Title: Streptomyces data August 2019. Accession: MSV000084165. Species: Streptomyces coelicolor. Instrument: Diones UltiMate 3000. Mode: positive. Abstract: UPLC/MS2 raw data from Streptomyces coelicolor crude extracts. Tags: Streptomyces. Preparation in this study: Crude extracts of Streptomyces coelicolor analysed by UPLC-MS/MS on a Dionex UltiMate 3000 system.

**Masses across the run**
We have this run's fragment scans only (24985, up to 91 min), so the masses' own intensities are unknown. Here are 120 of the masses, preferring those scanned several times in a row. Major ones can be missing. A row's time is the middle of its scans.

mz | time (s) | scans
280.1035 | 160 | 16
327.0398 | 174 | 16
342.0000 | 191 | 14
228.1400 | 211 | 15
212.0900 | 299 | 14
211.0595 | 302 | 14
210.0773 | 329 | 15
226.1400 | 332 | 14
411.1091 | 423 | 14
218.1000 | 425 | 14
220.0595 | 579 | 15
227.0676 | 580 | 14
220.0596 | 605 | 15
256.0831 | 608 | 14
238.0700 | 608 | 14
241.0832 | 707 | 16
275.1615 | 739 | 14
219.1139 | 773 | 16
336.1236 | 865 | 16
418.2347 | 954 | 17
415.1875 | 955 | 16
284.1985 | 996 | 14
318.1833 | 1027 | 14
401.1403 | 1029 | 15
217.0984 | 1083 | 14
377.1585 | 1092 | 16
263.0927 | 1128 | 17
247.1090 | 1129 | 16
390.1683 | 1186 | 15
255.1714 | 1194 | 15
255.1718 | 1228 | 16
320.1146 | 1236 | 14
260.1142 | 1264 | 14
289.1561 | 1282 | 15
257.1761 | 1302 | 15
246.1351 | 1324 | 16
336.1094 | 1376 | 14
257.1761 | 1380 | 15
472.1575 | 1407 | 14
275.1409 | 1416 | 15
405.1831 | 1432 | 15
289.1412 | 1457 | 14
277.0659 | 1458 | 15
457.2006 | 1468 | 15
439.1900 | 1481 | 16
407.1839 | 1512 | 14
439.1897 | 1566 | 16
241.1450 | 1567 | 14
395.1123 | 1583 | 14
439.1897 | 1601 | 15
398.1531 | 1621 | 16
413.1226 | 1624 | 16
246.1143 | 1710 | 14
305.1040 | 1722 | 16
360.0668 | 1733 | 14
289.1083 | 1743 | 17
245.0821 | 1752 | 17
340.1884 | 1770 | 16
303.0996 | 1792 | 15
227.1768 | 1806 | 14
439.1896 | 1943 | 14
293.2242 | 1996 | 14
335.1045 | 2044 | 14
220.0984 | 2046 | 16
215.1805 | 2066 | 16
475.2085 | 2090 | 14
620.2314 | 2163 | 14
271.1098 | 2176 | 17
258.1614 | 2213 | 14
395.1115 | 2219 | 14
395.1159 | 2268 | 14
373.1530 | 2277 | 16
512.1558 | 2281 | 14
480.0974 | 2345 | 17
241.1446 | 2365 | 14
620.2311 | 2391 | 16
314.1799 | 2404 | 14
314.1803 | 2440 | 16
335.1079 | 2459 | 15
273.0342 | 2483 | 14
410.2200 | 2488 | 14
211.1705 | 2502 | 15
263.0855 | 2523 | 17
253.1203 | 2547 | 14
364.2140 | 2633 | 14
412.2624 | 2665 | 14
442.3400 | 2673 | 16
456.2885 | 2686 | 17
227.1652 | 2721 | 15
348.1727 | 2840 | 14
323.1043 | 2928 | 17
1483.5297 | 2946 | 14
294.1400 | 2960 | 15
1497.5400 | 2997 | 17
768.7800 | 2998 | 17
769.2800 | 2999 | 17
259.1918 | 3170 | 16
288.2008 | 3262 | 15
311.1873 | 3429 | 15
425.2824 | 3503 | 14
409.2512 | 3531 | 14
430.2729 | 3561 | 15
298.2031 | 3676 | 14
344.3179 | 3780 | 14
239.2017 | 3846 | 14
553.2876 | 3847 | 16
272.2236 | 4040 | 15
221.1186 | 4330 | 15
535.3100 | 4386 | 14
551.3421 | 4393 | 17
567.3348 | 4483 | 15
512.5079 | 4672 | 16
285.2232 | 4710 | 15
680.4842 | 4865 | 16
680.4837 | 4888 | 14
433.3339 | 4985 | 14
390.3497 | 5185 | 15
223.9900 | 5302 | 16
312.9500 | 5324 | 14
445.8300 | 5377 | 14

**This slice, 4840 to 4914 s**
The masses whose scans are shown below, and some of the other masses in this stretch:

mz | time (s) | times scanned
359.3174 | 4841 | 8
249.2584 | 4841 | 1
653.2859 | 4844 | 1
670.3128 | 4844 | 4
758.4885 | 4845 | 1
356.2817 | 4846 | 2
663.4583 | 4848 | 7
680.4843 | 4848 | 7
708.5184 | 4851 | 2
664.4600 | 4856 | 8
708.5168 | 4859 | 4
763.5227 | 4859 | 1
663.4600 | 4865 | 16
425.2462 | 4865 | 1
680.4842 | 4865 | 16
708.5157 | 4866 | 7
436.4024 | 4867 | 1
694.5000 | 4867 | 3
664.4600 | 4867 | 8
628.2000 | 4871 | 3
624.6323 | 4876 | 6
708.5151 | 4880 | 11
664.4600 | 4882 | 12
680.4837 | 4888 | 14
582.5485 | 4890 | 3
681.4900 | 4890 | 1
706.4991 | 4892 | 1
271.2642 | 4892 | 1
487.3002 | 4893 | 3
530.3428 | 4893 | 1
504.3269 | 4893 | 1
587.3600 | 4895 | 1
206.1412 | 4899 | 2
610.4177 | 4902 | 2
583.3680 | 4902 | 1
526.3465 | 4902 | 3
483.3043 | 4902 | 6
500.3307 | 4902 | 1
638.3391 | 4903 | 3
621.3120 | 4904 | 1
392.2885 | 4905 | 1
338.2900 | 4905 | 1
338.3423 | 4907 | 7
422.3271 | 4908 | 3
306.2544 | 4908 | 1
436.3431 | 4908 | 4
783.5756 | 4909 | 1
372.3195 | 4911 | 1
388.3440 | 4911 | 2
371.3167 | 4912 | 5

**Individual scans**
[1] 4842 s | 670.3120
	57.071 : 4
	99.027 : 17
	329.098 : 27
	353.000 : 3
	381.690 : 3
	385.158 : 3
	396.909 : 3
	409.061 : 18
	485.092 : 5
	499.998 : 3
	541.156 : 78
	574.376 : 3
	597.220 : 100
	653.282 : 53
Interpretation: Formula C27H53NO14S ([M+Na]+), rings plus double bonds: 2. No structure assigned.
Assigned peaks:
  99.027 = C5H7S+
  541.156 = C19H34NaO14S+ (loss of C8H19N)
  597.220 = C23H42NaO14S+ (loss of C4H11N)
  653.282 = C27H50NaO14S+ (loss of NH3)

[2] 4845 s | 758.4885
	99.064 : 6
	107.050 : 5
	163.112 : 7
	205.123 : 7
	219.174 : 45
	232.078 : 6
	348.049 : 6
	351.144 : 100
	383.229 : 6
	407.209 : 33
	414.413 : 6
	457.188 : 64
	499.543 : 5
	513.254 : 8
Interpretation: By mass alone: 107.050 C7H7O+. Ranked ion formulas (unconfirmed): C43H68NO10+ 0.30. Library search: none.

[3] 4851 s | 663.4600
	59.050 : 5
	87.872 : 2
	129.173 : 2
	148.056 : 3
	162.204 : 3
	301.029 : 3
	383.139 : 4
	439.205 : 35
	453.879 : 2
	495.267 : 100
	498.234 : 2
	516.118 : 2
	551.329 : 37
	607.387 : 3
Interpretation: Putatively Tris(2,4-di-tert-butylphenyl)phosphate (C42H63O4P, [M+H]+): CC(C)(C)c1ccc(OP(=O)(Oc2ccc(C(C)(C)C)cc2C(C)(C)C)Oc2ccc(C(C)(C)C)cc2C(C)(C)C)c(C(C)(C)C)c1.
Assigned peaks:
  383.139 = C22H24O4P+
  439.205 = C26H32O4P+
  495.267 = C30H40O4P+ (loss of C12H24)
  551.329 = C34H48O4P+ (loss of C8H16)

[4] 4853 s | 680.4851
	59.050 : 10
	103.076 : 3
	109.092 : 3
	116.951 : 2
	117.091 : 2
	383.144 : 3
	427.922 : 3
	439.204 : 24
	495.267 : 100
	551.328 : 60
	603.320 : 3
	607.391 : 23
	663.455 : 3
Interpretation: [M+NH4]+ of C42H63O4P; best candidate, uncertain: Tris(2,4-di-tert-butylphenyl)phosphate, CC(C)(C)c1ccc(OP(=O)(Oc2ccc(C(C)(C)C)cc2C(C)(C)C)Oc2ccc(C(C)(C)C)cc2C(C)(C)C)c(C(C)(C)C)c1. Class: Organic phosphoric acids and derivatives.
Chance of each structure for C42H63O4P [M+NH4]+:
  Tris(2,4-di-tert-butylphenyl)phosphate, CC(C)(C)c1ccc(OP(=O)(Oc2ccc(C(C)(C)C)cc2C(C)(C)C)Oc2ccc(C(C)(C)C)cc2C(C)(C)C)c(C(C)(C)C)c1, p=0.63
  something else, p=0.37
Assigned peaks:
  59.050 = C3H7O+
  439.204 = C26H32O4P+
  495.267 = C30H40O4P+ (loss of C12H27N)
  551.328 = C34H48O4P+ (loss of C8H19N)
  607.391 = C38H56O4P+ (loss of C4H11N)

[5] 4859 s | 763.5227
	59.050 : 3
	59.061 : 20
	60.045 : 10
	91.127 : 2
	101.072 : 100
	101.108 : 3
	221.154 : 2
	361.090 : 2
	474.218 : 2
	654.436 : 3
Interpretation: By mass alone: 101.072 C4H9N2O+, 60.045 C2H6NO+, 59.061 C2H7N2+. Formula: undetermined. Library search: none.

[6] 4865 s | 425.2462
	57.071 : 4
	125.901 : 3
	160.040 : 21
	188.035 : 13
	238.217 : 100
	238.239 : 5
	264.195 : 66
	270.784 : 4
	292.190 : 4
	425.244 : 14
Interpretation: Best ion formula, uncertain: C25H33N2O4+.
Assigned peaks:
  57.071 = C4H9+
  160.040 = C9H6NO2+
  188.035 = C10H6NO3+
  238.217 = C15H28NO+ (loss of C10H5NO3)
  264.195 = C16H26NO2+ (loss of C9H7NO2)
  292.190 = C17H26NO3+ (loss of C8H7NO)
  425.244 = C25H33N2O4+ precursor

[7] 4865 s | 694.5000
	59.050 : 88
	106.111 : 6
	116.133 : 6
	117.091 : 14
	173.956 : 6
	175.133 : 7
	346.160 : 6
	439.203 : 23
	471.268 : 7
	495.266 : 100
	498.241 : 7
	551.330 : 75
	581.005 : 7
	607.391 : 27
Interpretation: By mass alone: 59.050 C3H7O+. Ranked ion formulas (unconfirmed): C43H69NO4P+ 0.14. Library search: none.

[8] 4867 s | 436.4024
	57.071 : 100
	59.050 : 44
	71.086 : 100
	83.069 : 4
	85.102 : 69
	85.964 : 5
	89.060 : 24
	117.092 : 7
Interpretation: Tentatively CCCCCCCCCCCCOCC(C)OCC(C)OCC(C)OCC(C)O or a related isomer (C24H50O5, [M+NH4]+). Class: Organooxygen compounds.
Assigned peaks:
  57.071 = C4H9+
  59.050 = C3H7O+
  71.086 = C5H11+
  85.102 = C6H13+
  117.092 = C6H13O2+

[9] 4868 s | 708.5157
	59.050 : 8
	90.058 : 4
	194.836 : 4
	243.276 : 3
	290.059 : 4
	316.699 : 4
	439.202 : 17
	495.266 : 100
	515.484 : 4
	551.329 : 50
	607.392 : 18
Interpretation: By mass alone: 59.050 C3H7O+. Ranked ion formulas (unconfirmed): C44H71NO4P+ 0.13. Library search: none.

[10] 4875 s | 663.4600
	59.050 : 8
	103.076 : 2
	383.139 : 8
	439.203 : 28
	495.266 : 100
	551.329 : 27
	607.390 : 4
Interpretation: Tris(2,4-di-tert-butylphenyl)phosphate, C42H63O4P, [M+H]+, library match (level 2). SMILES CC(C)(C)c1ccc(OP(=O)(Oc2ccc(C(C)(C)C)cc2C(C)(C)C)Oc2ccc(C(C)(C)C)cc2C(C)(C)C)c(C(C)(C)C)c1.
Assigned peaks:
  439.203 = C26H32O4P+
  495.266 = C30H40O4P+ (loss of C12H24)
  551.329 = C34H48O4P+ (loss of C8H16)
  607.390 = C38H56O4P+ (loss of C4H8)

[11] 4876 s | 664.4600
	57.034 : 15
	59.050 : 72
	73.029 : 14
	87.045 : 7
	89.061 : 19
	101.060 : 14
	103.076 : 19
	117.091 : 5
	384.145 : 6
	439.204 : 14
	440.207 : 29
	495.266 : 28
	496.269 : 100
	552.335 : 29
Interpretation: Best ion formula, uncertain: C42H64O4P+. What was isolated is the M+1 isotope of that ion.

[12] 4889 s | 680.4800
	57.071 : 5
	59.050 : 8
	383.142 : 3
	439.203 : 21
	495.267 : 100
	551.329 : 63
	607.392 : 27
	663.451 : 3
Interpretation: [M+NH4]+ of C42H63O4P; probably Tris(2,4-di-tert-butylphenyl)phosphate, CC(C)(C)c1ccc(OP(=O)(Oc2ccc(C(C)(C)C)cc2C(C)(C)C)Oc2ccc(C(C)(C)C)cc2C(C)(C)C)c(C(C)(C)C)c1 or a near isomer. Class: Organic phosphoric acids and derivatives.
Chance of each structure for C42H63O4P [M+NH4]+:
  Tris(2,4-di-tert-butylphenyl)phosphate, CC(C)(C)c1ccc(OP(=O)(Oc2ccc(C(C)(C)C)cc2C(C)(C)C)Oc2ccc(C(C)(C)C)cc2C(C)(C)C)c(C(C)(C)C)c1, p=0.47
  something else, p=0.53
Assigned peaks:
  439.203 = C26H32O4P+
  495.267 = C30H40O4P+ (loss of C12H27N)
  551.329 = C34H48O4P+ (loss of C8H19N)
  607.392 = C38H56O4P+ (loss of C4H11N)

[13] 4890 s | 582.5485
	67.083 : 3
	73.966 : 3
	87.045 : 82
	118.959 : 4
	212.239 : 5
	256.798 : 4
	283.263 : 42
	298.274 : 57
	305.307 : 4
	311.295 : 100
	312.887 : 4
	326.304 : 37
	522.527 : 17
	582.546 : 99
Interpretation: Best ion formula, uncertain: C36H72NO4+.
Assigned peaks:
  87.045 = C4H7O2+
  283.263 = C18H35O2+
  298.274 = C18H36NO2+
  311.295 = C20H39O2+
  326.304 = C20H40NO2+
  522.527 = C34H68NO2+ (loss of C2H4O2)
  582.546 = C36H72NO4+ precursor

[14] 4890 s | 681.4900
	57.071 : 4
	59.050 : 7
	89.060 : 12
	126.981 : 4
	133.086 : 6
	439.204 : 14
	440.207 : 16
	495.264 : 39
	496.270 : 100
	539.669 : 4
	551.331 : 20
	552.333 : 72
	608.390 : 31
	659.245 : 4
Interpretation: Best ion formula, uncertain: C42H67NO4P+. What was isolated is the M+1 isotope of that ion.

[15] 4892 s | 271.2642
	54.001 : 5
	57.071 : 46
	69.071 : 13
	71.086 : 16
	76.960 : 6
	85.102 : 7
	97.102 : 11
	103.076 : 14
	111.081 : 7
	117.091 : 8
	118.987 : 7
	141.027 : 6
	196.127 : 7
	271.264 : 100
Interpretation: Likely formula C17H34O2 ([M+H]+, ion C17H35O2+).

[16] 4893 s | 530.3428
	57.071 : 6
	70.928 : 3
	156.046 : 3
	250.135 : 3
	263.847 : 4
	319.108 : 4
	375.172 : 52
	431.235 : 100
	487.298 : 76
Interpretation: Ranked ion formulas (unconfirmed): C31H49NO4P+ 0.88. If right, neutral C31H48NO4P, [M+H]+. Assuming C31H49NO4P+: fragments: 487.298 C29H44O4P+, 431.235 C25H36O4P+, 375.172 C21H28O4P+, 57.071 C4H9+. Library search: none.

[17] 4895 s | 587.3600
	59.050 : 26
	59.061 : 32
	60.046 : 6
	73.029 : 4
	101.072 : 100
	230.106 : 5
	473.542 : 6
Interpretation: By mass alone: 101.072 C4H9N2O+, 59.061 C2H7N2+, 59.050 C3H7O+. Formula: undetermined. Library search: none.

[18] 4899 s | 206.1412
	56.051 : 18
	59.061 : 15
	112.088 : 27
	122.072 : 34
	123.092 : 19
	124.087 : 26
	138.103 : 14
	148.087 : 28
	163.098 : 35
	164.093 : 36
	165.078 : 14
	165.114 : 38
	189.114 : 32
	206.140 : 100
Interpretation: Best ion formula, uncertain: C10H16N5+.
Assigned peaks:
  56.051 = C3H6N+ (loss of C7H10N4)
  59.061 = C2H7N2+ (loss of C8H9N3)
  112.088 = C5H10N3+ (loss of C5H6N2)
  122.072 = C6H8N3+ (loss of C4H8N2)
  123.092 = C7H11N2+ (loss of C3H5N3)
  124.087 = C6H10N3+ (loss of C4H6N2)
  138.103 = C7H12N3+ (loss of C3H4N2)
  148.087 = C8H10N3+ (loss of C2H6N2)
  163.098 = C8H11N4+ (loss of C2H5N)
  164.093 = C7H10N5+ (loss of C3H6)
  165.114 = C8H13N4+ (loss of C2H3N)
  189.114 = C10H13N4+ (loss of NH3)
  206.140 = C10H16N5+ precursor

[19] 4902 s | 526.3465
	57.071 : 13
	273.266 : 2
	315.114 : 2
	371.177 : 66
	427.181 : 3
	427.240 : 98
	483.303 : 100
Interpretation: By mass alone: 57.071 C4H9+. Ranked ion formulas (unconfirmed): C34H44N3O2+ 0.14. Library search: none.

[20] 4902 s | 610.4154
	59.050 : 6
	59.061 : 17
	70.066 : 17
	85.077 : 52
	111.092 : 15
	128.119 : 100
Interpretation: By mass alone: 111.092 C6H11N2+, 85.077 C4H9N2+, 70.066 C4H8N+, 59.061 C2H7N2+. Possible markers: 70.066 (proline immonium). Ranked ion formulas (unconfirmed): C38H52N5O2+ 0.09. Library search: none.

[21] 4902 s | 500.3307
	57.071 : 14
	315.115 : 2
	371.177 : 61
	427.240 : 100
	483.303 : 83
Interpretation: Best ion formula, uncertain: C30H47NO3P+. Another ion of the same compound would help confirm this.
Assigned peaks:
  57.071 = C4H9+
  371.177 = C22H28O3P+ (loss of C8H19N)
  427.240 = C26H36O3P+ (loss of C4H11N)
  483.303 = C30H44O3P+ (loss of NH3)

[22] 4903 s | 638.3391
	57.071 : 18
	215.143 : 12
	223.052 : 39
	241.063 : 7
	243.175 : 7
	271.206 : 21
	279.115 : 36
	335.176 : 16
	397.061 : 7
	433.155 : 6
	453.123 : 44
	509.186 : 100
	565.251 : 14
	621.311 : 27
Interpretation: [M+NH4]+ of C33H50O7P2; best candidate, uncertain: CC(C)(C)c1ccc(OP2OCC3(CO2)COP(=O)(Oc2ccc(C(C)(C)C)cc2C(C)(C)C)OC3)c(C(C)(C)C)c1.
Chance of each structure for C33H50O7P2 [M+NH4]+:
  CC(C)(C)c1ccc(OP2OCC3(CO2)COP(=O)(Oc2ccc(C(C)(C)C)cc2C(C)(C)C)OC3)c(C(C)(C)C)c1, p=0.53
  something else, p=0.47
Assigned peaks:
  57.071 = C4H9+
  215.143 = C15H19O+
  223.052 = C11H12O3P+
  241.063 = C11H14O4P+
  243.175 = C17H23O+
  271.206 = C19H27O+
  279.115 = C15H20O3P+
  397.061 = C17H19O7P2+
  433.155 = C19H31O7P2+
  453.123 = C21H27O7P2+ (loss of C12H27N)
  509.186 = C25H35O7P2+ (loss of C8H19N)
  565.251 = C29H43O7P2+ (loss of C4H11N)
  621.311 = C33H51O7P2+ (loss of NH3)

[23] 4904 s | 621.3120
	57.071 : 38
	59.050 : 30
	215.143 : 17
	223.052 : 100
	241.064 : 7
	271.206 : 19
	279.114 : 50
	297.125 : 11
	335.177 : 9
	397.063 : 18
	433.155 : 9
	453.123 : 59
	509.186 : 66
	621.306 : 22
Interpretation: Comes out with scan 22, and together they fit one molecule, C33H50O7P2, as [M+NH4]+ there and [M+H]+ here. That would make the ion C33H51O7P2+.
Assigned peaks:
  57.071 = C4H9+
  59.050 = C3H7O+
  215.143 = C15H19O+
  223.052 = C11H12O3P+
  241.064 = C11H14O4P+
  271.206 = C19H27O+
  297.125 = C15H22O4P+
  397.063 = C17H19O7P2+
  433.155 = C19H31O7P2+ (loss of C14H20)
  453.123 = C21H27O7P2+ (loss of C12H24)
  509.186 = C25H35O7P2+ (loss of C8H16)
  621.306 = C33H51O7P2+ precursor

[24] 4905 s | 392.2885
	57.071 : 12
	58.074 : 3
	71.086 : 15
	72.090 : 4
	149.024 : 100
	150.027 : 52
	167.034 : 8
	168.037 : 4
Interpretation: By mass alone: 71.086 C5H11+, 57.071 C4H9+. Formula: undetermined. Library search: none.

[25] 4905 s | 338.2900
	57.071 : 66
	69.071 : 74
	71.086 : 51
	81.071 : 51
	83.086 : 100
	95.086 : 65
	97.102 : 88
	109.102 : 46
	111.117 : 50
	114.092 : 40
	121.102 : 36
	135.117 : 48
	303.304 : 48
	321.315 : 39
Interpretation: By mass alone: 135.117 C10H15+, 121.102 C9H13+, 114.092 C6H12NO+, 111.117 C8H15+, 109.102 C8H13+, 97.102 C7H13+, 95.086 C7H11+, 83.086 C6H11+, 81.071 C6H9+, 71.086 C5H11+, 69.071 C5H9+. Ranked ion formulas (unconfirmed): C21H40NS+ 0.09. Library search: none.

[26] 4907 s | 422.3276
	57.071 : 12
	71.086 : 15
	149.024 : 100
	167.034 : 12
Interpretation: Likely formula C25H40O4 ([M+NH4]+, ion C25H44NO4+). Class: Benzene and substituted derivatives.
Assigned peaks:
  57.071 = C4H9+
  71.086 = C5H11+
  149.024 = C8H5O3+
  167.034 = C8H7O4+

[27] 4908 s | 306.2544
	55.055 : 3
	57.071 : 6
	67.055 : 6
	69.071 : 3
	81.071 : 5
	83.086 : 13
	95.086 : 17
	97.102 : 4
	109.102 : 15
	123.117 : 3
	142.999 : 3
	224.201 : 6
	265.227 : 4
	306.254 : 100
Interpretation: Composition C18H32N3O+; not identified further.
Assigned peaks:
  55.055 = C4H7+
  57.071 = C4H9+
  67.055 = C5H7+
  69.071 = C5H9+
  81.071 = C6H9+
  83.086 = C6H11+
  95.086 = C7H11+
  97.102 = C7H13+
  109.102 = C8H13+ (loss of C10H19N3O)
  123.117 = C9H15+ (loss of C9H17N3O)
  224.201 = C14H26NO+ (loss of C4H6N2)
  265.227 = C16H29N2O+ (loss of C2H3N)
  306.254 = C18H32N3O+ precursor

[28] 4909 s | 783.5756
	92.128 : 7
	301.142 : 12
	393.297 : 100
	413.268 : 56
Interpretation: Likely formula C46H80O8 ([M+Na]+, ion C46H80NaO8+).
Assigned peaks:
  301.142 = C16H22NaO4+
  393.297 = C22H42NaO4+

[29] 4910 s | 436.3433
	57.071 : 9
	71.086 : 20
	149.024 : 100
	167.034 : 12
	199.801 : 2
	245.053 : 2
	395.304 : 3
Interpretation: Likely formula C26H42O4 ([M+NH4]+, ion C26H46NO4+). Class: Benzene and substituted derivatives.
Chance of each structure for C26H42O4 [M+NH4]+:
  Dinonyl phthalate, CCCCCCCCCOC(=O)c1ccccc1C(=O)OCCCCCCCCC, p=0.11
  Octyl decyl phthalate, CCCCCCCCCCOC(=O)c1ccccc1C(=O)OCCCCCCCC, p=0.05
  1-O-heptyl 2-O-undecyl benzene-1,2-dicarboxylate, CCCCCCCCCCCOC(=O)c1ccccc1C(=O)OCCCCCCC, p=0.04
  bis(2-ethylheptyl) benzene-1,2-dicarboxylate, CCCCCC(CC)COC(=O)c1ccccc1C(=O)OCC(CC)CCCCC, p=0.03
  something else, p=0.77
Assigned peaks:
  57.071 = C4H9+
  71.086 = C5H11+
  149.024 = C8H5O3+
  167.034 = C8H7O4+

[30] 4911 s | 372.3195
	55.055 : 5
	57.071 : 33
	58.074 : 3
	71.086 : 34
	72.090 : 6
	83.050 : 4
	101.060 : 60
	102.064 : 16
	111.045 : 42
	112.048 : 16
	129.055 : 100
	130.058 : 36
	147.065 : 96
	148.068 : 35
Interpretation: Likely Di(2-ethylhexyl) adipate, CCCCC(CC)COC(=O)CCCCC(=O)OCC(CC)CCCC (C22H42O4, [M+H]+). What was isolated is the M+1 isotope of that ion.

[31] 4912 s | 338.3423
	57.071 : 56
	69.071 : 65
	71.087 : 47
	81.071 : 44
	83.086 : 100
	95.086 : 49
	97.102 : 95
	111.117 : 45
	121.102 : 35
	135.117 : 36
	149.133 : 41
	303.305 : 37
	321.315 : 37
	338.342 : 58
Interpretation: Likely formula C22H43NO ([M+H]+, ion C22H44NO+).
Assigned peaks:
  57.071 = C4H9+
  69.071 = C5H9+
  71.087 = C5H11+
  81.071 = C6H9+
  83.086 = C6H11+
  95.086 = C7H11+
  97.102 = C7H13+
  111.117 = C8H15+
  121.102 = C9H13+
  135.117 = C10H15+
  149.133 = C11H17+
  303.305 = C22H39+ (loss of H2O + NH3)
  321.315 = C22H41O+ (loss of NH3)
  338.342 = C22H44NO+ precursor

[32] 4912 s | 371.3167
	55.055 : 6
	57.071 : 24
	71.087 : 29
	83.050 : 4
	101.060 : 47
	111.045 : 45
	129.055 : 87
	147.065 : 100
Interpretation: [M+H]+ of Di(2-ethylhexyl) adipate (C22H42O4); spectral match. CCCCC(CC)COC(=O)CCCCC(=O)OCC(CC)CCCC.
Assigned peaks:
  55.055 = C4H7+
  57.071 = C4H9+ (*CCCC)
  71.087 = C5H11+
  101.060 = C5H9O2+
  111.045 = C6H7O2+
  129.055 = C6H9O3+
  147.065 = C6H11O4+

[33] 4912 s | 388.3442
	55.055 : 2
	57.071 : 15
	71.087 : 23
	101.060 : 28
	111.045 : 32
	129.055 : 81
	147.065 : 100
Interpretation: Appears at about the same time as scan 32, and together they fit one molecule, C22H42O4, as [M+H]+ there and [M+NH4]+ here. So this ion is probably C22H46NO4+.
Assigned peaks:
  57.071 = C4H9+
  71.087 = C5H11+
  101.060 = C5H9O2+
  111.045 = C6H7O2+
  129.055 = C6H9O3+
  147.065 = C6H11O4+

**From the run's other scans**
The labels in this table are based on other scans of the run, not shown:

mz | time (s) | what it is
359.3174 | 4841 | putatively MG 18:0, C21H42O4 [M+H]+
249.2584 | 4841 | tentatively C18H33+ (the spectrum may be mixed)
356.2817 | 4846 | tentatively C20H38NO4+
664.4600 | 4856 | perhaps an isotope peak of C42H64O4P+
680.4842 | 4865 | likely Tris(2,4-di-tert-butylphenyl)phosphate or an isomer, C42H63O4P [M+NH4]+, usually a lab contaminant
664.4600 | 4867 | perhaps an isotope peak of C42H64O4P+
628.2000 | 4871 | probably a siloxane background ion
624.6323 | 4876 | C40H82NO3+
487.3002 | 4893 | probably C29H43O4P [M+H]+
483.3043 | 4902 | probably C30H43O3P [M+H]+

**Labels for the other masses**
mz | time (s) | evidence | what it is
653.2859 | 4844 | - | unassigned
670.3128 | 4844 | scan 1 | probably C27H53NO14S [M+Na]+
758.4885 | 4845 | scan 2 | unassigned
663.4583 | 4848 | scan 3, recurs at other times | putatively Tris(2,4-di-tert-butylphenyl)phosphate, C42H63O4P [M+H]+, usually a lab contaminant (perhaps background, or a peak's tail)
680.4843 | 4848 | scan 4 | tentatively Tris(2,4-di-tert-butylphenyl)phosphate, C42H63O4P [M+NH4]+, usually a lab contaminant
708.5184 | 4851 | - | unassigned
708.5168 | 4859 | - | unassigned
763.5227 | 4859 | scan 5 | unassigned
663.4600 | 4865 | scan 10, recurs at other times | putatively Tris(2,4-di-tert-butylphenyl)phosphate, C42H63O4P [M+H]+, usually a lab contaminant (perhaps background, or a peak's tail)
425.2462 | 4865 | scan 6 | tentatively C25H33N2O4+
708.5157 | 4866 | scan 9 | unassigned
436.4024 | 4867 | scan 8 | tentatively CCCCCCCCCCCCOCC(C)OCC(C)OCC(C)OCC(C)O or an isomer, C24H50O5 [M+NH4]+, usually a lab contaminant
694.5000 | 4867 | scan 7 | unassigned
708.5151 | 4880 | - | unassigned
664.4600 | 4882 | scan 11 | perhaps an isotope peak of C42H64O4P+
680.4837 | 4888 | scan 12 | likely Tris(2,4-di-tert-butylphenyl)phosphate or an isomer, C42H63O4P [M+NH4]+, usually a lab contaminant
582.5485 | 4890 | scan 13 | tentatively C36H72NO4+
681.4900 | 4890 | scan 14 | perhaps an isotope peak of C42H67NO4P+
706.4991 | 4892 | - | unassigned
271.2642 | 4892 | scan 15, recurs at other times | probably C17H34O2 [M+H]+ (perhaps background, or a peak's tail)
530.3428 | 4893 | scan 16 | unassigned
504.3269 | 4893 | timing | probably [M+NH4]+ of the molecule that gives 487.3002 (C29H43O4P)
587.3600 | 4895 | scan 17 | unassigned
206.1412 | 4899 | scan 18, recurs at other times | tentatively C10H16N5+ (perhaps background, or a peak's tail)
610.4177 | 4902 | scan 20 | unassigned
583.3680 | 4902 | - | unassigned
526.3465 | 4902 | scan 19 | unassigned
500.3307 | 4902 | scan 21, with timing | probably [M+NH4]+ of the molecule that gives 483.3043 (C30H43O3P)
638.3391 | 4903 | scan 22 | tentatively CC(C)(C)c1ccc(OP2OCC3(CO2)COP(=O)(Oc2ccc(C(C)(C)C)cc2C(C)(C)C)OC3)c(C(C)(C)C)c1, C33H50O7P2 [M+NH4]+, usually a lab contaminant
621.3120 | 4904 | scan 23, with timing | probably [M+H]+ of the molecule that gives 638.3391 (C33H50O7P2), usually a lab contaminant
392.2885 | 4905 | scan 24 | unassigned
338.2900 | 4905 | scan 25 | unassigned
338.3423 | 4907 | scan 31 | probably C22H43NO [M+H]+
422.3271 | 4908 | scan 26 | probably C25H40O4 [M+NH4]+
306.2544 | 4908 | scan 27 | C18H32N3O+
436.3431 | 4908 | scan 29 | probably C26H42O4 [M+NH4]+
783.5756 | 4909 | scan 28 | probably C46H80O8 [M+Na]+
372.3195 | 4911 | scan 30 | perhaps an isotope peak of C22H43O4+
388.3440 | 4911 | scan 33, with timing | probably [M+NH4]+ of the molecule that gives 371.3167 (putatively Di(2-ethylhexyl) adipate), usually a lab contaminant
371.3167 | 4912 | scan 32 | putatively Di(2-ethylhexyl) adipate, C22H42O4 [M+H]+, usually a lab contaminant

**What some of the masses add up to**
- At 4893 s, 2 masses probably come from one molecule, C29H43O4P: 487.3002 [M+H]+ and 504.3269 [M+NH4]+.
- At 4902 s, 2 masses probably come from one molecule, C30H43O3P: 483.3043 [M+H]+ and 500.3307 [M+NH4]+.
- At 4903 s, 2 masses probably come from one molecule, tentatively CC(C)(C)c1ccc(OP2OCC3(CO2)COP(=O)(Oc2ccc(C(C)(C)C)cc2C(C)(C)C)OC3)c(C(C)(C)C)c1 (C33H50O7P2), usually a lab contaminant: 638.3391 [M+NH4]+ and 621.3120 [M+H]+.
- At 4912 s, 2 masses probably come from one molecule, putatively Di(2-ethylhexyl) adipate (C22H42O4), usually a lab contaminant: 371.3167 [M+H]+ and 388.3440 [M+NH4]+.